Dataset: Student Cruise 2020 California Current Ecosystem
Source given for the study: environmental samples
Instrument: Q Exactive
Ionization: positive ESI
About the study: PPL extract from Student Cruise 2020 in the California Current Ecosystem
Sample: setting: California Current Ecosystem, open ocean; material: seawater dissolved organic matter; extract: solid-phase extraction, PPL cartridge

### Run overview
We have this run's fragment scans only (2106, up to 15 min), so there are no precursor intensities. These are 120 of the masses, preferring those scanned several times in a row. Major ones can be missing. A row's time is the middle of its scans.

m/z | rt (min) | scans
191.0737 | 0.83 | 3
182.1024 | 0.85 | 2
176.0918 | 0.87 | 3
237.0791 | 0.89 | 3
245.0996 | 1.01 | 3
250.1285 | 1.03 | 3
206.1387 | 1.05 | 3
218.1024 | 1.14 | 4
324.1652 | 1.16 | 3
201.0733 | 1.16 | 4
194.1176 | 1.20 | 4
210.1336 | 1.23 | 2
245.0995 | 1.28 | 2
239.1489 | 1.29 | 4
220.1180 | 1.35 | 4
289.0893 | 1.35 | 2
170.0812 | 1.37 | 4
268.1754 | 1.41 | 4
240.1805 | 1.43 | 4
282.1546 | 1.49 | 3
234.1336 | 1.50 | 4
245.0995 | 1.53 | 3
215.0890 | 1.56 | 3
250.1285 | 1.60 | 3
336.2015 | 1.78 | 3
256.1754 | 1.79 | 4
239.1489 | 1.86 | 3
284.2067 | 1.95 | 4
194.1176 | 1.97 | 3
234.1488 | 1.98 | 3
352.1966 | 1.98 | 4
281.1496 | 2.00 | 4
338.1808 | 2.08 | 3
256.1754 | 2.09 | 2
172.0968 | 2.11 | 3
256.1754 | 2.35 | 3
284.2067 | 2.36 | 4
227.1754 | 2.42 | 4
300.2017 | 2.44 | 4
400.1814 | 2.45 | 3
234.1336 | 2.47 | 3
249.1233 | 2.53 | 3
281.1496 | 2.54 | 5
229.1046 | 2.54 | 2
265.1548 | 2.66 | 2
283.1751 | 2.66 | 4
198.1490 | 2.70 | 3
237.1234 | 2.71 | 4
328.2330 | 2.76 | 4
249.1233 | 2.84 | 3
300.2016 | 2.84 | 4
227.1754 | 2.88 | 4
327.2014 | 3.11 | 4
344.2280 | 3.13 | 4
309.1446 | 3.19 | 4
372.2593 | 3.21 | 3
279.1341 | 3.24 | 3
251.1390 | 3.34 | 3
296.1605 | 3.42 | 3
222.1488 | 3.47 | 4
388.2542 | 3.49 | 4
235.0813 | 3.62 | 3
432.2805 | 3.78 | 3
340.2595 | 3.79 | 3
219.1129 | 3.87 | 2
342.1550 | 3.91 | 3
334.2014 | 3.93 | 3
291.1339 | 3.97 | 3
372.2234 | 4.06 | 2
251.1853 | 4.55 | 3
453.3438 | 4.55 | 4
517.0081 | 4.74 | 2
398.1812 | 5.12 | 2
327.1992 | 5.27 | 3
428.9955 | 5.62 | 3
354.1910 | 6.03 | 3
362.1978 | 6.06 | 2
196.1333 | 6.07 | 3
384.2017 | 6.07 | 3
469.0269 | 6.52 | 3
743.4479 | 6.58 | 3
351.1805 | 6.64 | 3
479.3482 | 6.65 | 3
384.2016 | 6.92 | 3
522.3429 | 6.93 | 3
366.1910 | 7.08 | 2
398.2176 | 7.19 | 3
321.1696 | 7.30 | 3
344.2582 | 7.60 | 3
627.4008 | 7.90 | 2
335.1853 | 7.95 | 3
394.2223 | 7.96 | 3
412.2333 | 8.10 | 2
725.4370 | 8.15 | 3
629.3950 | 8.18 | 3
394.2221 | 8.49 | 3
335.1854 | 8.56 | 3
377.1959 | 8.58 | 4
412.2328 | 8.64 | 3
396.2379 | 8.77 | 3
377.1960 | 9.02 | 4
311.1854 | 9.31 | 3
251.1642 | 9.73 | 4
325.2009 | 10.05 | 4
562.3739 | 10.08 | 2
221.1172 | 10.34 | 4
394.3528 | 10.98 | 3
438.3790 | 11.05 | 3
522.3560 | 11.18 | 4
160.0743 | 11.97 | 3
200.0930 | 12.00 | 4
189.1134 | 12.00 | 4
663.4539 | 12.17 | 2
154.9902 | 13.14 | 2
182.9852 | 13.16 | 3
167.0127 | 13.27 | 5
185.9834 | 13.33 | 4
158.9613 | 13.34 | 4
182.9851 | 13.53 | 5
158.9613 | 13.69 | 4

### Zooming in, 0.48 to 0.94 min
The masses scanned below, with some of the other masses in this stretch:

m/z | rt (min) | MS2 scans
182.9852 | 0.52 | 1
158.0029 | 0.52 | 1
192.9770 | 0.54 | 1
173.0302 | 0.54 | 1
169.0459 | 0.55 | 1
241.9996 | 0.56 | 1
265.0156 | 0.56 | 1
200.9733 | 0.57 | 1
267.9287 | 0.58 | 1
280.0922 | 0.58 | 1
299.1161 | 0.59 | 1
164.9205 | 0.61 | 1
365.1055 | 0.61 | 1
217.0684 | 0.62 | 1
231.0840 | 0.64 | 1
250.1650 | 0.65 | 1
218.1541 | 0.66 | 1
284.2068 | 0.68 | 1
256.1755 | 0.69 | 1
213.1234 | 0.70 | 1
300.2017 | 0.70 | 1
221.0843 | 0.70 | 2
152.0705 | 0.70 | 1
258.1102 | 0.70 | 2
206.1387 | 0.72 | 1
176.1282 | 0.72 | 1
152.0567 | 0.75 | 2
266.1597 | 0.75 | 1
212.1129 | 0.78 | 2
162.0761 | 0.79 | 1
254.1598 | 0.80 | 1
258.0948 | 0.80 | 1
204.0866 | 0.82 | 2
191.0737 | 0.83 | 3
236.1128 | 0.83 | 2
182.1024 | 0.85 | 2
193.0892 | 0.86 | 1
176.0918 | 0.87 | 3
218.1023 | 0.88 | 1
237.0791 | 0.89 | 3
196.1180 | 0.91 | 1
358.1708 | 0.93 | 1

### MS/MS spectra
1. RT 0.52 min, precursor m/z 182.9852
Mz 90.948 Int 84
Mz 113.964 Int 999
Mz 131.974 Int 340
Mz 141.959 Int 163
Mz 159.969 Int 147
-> Likely inorganic or metal-containing ion.

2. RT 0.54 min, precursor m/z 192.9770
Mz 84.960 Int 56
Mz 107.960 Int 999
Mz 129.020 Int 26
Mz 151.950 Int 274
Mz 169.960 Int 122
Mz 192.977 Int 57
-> Probably not a sample metabolite as such: calcium adduct ion, CaC3H4N3O3Na+.

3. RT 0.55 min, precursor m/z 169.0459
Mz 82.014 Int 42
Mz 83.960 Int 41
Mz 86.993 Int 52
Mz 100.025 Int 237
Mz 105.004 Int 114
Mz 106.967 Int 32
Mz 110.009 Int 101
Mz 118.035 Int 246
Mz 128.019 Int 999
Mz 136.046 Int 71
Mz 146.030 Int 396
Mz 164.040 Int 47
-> Probably not a sample metabolite as such: magnesium adduct ion, MgC5H9N2O3+.

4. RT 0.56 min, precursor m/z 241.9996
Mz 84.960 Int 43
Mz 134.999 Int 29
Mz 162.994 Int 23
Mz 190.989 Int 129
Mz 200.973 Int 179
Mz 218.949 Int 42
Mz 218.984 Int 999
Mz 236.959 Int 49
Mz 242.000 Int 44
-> Likely inorganic or metal-containing ion.

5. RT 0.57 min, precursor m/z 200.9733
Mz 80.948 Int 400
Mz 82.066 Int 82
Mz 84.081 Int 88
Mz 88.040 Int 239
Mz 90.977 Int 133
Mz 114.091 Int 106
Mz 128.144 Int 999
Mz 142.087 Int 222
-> Probably not a sample metabolite as such: calcium adduct ion, CaC8H3NO3+. This scan alone may not settle the call.

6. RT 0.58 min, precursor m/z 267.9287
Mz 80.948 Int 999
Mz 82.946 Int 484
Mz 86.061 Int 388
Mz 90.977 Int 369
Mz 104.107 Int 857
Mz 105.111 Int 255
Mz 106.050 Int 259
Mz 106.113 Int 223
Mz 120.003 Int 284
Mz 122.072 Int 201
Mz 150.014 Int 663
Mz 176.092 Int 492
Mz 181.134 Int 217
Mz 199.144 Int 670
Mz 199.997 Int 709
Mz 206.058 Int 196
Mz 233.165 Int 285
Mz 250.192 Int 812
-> No annotation.

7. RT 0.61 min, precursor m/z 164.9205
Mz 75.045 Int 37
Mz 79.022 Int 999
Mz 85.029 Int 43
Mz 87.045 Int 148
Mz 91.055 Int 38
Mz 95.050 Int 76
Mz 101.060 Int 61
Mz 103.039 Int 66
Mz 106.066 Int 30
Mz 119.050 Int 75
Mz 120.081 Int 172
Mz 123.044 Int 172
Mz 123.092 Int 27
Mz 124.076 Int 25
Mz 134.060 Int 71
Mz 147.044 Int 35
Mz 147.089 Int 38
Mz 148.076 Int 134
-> No confident match or formula.

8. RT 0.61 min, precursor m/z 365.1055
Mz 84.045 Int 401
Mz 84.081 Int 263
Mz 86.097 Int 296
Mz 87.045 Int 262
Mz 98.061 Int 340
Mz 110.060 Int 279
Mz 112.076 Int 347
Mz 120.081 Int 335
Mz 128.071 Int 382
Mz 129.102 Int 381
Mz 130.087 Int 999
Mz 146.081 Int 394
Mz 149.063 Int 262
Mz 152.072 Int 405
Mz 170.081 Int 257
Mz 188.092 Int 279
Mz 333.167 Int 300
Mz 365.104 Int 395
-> Small ions: 146.081 C6H12NO3+, 130.087 C6H12NO2+, 129.102 C6H13N2O+, 128.071 C6H10NO2+, 84.045 C4H6NO+.

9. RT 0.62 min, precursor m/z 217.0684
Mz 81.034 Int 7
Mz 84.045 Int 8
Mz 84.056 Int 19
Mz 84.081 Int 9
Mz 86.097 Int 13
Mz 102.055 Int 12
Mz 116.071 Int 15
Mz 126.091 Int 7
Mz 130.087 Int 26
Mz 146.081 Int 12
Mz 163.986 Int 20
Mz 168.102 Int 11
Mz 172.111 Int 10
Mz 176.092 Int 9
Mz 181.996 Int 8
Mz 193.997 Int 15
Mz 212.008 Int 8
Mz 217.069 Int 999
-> Likely inorganic or metal-containing ion. This scan alone may not settle the call.

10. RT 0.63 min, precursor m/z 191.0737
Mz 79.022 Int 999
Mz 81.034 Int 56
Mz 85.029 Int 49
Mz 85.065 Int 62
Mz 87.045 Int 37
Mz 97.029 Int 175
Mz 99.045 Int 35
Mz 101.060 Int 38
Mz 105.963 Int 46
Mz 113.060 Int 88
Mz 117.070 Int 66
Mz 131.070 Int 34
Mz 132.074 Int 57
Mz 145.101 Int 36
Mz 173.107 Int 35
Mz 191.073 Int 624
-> Small ions: 113.060 C6H9O2+, 85.065 C5H9O+. Candidate ion formulas, none certain: C8H15O3S+, score 0.80.

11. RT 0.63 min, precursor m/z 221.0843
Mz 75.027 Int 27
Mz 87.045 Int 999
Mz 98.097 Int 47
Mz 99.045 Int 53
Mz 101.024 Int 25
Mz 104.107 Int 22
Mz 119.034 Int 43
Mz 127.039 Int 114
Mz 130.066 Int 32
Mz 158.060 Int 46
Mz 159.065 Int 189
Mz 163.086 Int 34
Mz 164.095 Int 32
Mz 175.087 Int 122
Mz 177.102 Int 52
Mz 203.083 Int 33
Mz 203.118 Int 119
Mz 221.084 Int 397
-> Tentative composition C9H17O4S+.

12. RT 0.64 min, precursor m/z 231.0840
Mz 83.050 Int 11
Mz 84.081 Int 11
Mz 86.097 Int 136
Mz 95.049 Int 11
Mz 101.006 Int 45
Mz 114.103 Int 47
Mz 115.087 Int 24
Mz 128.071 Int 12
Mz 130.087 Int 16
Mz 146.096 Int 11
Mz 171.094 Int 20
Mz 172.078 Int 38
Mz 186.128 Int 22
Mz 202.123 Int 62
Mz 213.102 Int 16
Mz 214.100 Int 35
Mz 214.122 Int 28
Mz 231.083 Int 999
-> Small ions: 128.071 C6H10NO2+, 115.087 C5H11N2O+, 95.049 C6H7O+, 84.081 C5H10N+.

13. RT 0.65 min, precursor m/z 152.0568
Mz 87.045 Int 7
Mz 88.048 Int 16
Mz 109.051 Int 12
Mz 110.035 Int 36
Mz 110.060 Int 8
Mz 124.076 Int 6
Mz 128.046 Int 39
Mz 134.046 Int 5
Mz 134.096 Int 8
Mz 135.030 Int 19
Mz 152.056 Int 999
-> Neutral losses: NH3 to 135.030, H2O to 134.046, HNCO to 109.051. Ion formula C5H6N5O+; adduct and structure open.

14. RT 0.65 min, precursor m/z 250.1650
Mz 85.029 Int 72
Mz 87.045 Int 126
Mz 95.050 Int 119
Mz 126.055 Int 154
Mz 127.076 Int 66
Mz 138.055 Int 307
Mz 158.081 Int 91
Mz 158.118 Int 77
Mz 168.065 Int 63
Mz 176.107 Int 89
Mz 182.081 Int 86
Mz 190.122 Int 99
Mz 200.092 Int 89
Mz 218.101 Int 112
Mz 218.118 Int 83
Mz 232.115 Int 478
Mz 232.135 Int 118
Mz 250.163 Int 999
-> Small ions: 158.118 C8H16NO2+, 87.045 C4H7O2+.

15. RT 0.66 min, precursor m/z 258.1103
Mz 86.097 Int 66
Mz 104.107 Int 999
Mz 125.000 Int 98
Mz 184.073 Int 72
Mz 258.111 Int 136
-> Small ions: 104.107 C5H14NO+, 86.097 C5H12N+. Candidate ion formulas, none certain: C8H21NO6P+, score 0.64; C10H21KNO4+, score 0.10. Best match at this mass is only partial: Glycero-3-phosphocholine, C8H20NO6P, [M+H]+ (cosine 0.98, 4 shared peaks).

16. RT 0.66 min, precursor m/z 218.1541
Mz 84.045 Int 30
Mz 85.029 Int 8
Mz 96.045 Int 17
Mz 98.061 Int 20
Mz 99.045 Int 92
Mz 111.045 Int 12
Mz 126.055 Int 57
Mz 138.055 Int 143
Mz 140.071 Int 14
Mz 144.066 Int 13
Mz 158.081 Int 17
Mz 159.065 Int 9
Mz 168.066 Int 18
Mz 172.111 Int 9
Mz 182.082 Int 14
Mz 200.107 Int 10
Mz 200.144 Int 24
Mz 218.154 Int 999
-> Neutral losses: H2O to 200.144. Ion formula C14H20NO+; adduct and structure open. This ion alone may not settle the call.

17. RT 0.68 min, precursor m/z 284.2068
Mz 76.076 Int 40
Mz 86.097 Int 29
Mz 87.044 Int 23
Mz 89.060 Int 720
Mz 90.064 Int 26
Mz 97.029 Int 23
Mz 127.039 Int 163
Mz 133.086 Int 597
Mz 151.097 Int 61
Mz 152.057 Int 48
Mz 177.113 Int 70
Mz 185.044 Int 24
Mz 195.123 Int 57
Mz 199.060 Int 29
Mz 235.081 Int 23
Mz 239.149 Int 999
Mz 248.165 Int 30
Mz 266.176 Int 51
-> Neutral losses: C2H7N to 239.149. Tentatively 3,6,9,12,15-Pentaoxaheptadecan-1-ol, CCOCCOCCOCCOCCOCCO (C12H26O6, [M+NH4]+). Class: Organooxygen compounds.
Candidates for C12H26O6 [M+NH4]+, with the chance of each: 0.53 3,6,9,12,15-Pentaoxaheptadecan-1-ol, CCOCCOCCOCCOCCOCCO; 0.47 something else

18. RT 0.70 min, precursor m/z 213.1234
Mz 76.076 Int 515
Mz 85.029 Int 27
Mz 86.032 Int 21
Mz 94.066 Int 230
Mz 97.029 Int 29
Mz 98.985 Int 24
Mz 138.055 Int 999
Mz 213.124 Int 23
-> Small ions: 138.055 C7H8NO2+, 94.066 C6H8N+, 76.076 C3H10NO+.

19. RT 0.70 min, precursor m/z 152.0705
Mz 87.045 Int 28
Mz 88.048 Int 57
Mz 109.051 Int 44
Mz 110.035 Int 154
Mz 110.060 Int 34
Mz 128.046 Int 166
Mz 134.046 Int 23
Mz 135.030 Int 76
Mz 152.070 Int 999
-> Neutral losses: C2H2O to 110.060. C8H10NO2+; most likely C8H9NO2 as [M+H]+. No structure assigned.

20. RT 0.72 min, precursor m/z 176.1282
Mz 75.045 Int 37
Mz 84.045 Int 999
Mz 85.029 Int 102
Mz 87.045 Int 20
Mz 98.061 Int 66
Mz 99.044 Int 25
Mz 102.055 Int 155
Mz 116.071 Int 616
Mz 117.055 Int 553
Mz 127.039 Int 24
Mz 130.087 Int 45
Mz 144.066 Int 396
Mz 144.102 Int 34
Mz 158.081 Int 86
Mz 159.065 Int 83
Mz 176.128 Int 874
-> Neutral losses: C3H9N to 117.055. C8H18NO3+; most likely C8H17NO3 as [M+H]+. No structure assigned.

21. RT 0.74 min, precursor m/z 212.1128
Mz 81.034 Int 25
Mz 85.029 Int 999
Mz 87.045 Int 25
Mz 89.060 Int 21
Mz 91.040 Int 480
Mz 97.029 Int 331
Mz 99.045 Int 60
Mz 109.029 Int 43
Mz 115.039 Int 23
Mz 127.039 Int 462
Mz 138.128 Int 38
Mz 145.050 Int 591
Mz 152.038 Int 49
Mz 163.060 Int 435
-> Tentatively Methyl beta-galactoside, COC1OC(CO)C(O)C(O)C1O or a related isomer (C7H14O6, [M+NH4]+).

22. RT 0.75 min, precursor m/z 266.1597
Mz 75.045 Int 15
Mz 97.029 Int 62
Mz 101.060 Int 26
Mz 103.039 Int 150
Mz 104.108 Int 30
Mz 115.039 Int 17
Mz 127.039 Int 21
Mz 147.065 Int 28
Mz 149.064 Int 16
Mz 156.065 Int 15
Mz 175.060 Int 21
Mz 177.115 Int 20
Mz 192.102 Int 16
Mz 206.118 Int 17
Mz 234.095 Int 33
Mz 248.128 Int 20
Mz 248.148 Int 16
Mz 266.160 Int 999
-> Neutral losses: C6H10O5 to 104.108. Tentative composition C11H24NO6+. This scan alone may not settle the call.

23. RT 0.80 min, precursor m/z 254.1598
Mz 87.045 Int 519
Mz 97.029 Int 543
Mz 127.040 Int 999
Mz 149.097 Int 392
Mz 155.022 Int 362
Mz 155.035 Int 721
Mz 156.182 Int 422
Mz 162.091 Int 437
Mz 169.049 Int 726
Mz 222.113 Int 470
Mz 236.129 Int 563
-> Tentative composition C10H24NO6+. This spectrum alone may not be enough to confirm it.

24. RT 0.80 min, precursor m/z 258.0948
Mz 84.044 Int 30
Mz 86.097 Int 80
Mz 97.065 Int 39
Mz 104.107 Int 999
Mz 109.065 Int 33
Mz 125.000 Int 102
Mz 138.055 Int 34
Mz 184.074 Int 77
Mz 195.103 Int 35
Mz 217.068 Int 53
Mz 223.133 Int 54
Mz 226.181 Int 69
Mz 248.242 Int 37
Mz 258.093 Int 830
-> Small ions: 104.107 C5H14NO+, 86.097 C5H12N+. Candidate ion formulas, none certain: C15H16NOS+, score 0.55; C9H17NNaO6+, score 0.32. If right, neutral C15H15NOS, [M+H]+.

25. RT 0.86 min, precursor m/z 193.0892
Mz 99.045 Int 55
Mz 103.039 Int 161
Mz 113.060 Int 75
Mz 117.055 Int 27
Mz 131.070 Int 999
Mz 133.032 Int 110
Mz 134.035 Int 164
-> C8H17O3S+; most likely C8H17O3S as [M]+. No structure assigned.
Candidates for C8H17O3S [M]+, with the chance of each: 0.14 COC(=O)CC(O)CC[S+](C)C (in silico); 0.86 something else

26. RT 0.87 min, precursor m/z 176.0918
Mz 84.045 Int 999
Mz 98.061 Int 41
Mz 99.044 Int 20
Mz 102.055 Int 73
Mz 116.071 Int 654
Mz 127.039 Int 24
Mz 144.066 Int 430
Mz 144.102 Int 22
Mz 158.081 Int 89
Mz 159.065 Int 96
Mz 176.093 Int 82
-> Neutral losses: CH4O to 144.066, C2H4O2 to 116.071. Tentatively dimethyl 2-aminopentanedioate, COC(=O)CCC(N)C(=O)OC (C7H13NO4, [M+H]+).
Candidates for C7H13NO4 [M+H]+, with the chance of each: 0.70 dimethyl 2-aminopentanedioate, COC(=O)CCC(N)C(=O)OC; 0.30 something else

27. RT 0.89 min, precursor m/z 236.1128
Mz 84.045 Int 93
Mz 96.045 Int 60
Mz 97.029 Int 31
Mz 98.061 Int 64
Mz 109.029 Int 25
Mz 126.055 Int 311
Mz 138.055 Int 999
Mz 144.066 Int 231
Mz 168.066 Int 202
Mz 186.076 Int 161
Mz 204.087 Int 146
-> Level 2: Methyl 2-acetamido-2-deoxy-beta-D-glucopyranoside | C9H17NO6 | [M+H]+ | COC1OC(CO)C(O)C(O)C1NC(C)=O

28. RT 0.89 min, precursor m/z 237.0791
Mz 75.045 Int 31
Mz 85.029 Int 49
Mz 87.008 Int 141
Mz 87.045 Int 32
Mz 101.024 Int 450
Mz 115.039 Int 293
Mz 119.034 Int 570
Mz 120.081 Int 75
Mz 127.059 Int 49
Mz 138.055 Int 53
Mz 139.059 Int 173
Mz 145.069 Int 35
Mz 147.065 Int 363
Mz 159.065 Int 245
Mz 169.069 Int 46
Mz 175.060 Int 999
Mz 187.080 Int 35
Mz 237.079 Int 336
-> Small ions: 159.065 C7H11O4+, 147.065 C6H11O4+, 119.034 C4H7O4+, 115.039 C5H7O3+, 101.024 C4H5O3+. Candidate ion formulas, none certain: C9H17O5S+, score 0.85. If right, neutral C9H16O5S, [M+H]+.

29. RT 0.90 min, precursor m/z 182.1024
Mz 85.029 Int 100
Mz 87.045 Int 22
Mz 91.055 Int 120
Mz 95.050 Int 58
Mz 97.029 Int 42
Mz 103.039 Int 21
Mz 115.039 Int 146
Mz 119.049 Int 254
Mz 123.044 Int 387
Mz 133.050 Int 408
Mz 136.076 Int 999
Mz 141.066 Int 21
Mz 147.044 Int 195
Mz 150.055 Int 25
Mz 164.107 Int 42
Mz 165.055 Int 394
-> C6H16NO5+; most likely C6H12O5 as [M+NH4]+. No structure assigned. Much of the strong signal is not assigned to this ion.

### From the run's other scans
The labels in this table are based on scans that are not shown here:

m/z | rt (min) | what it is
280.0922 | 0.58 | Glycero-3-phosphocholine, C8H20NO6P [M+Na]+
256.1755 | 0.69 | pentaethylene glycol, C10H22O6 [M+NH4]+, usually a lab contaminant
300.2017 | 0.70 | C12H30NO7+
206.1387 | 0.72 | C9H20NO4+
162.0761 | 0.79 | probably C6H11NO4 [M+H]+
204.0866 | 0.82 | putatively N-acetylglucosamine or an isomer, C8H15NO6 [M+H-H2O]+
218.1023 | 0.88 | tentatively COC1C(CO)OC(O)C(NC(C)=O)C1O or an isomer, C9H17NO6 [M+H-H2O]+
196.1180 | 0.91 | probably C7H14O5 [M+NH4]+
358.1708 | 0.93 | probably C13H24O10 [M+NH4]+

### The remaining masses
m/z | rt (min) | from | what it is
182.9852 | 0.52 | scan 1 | probably an inorganic or metal-containing ion
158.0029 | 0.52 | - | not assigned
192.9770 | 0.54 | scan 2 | probably a calcium adduct ion
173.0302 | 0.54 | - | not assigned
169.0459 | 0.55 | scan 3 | probably a magnesium adduct ion
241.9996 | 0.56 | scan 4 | probably an inorganic or metal-containing ion
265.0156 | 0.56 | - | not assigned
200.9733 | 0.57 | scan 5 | probably a calcium adduct ion
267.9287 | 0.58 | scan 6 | not assigned
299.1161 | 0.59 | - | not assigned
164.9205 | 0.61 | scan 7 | not assigned
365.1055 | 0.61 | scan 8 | not assigned
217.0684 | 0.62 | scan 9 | probably an inorganic or metal-containing ion
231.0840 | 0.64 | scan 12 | not assigned
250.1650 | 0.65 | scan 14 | not assigned
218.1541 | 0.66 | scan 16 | probably C14H20NO+
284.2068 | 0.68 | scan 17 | tentatively 3,6,9,12,15-Pentaoxaheptadecan-1-ol, C12H26O6 [M+NH4]+, usually a lab contaminant
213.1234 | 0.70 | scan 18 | not assigned
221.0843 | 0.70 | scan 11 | tentatively C9H17O4S+
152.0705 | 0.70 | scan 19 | probably C8H9NO2 [M+H]+
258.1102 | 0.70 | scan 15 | not assigned
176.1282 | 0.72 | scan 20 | probably C8H17NO3 [M+H]+
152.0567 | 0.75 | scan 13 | probably C5H6N5O+
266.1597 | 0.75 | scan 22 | tentatively C11H24NO6+
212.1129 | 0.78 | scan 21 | tentatively Methyl beta-galactoside or an isomer, C7H14O6 [M+NH4]+
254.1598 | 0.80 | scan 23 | tentatively C10H24NO6+
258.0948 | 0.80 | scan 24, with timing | probably [M+Na]+ of the molecule that gives 236.1128 (C9H17NO6)
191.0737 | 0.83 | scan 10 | not assigned
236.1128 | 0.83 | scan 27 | putatively Methyl 2-acetamido-2-deoxy-beta-D-glucopyranoside, C9H17NO6 [M+H]+
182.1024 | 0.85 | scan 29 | probably C6H12O5 [M+NH4]+ (the spectrum may be mixed)
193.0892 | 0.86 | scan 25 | probably C8H17O3S [M]+
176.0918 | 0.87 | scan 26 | tentatively dimethyl 2-aminopentanedioate, C7H13NO4 [M+H]+
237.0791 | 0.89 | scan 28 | not assigned

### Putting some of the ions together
- At 0.83 min, 2 masses probably come from one molecule, putatively Methyl 2-acetamido-2-deoxy-beta-D-glucopyranoside (C9H17NO6): 236.1128 [M+H]+ and 258.0948 [M+Na]+.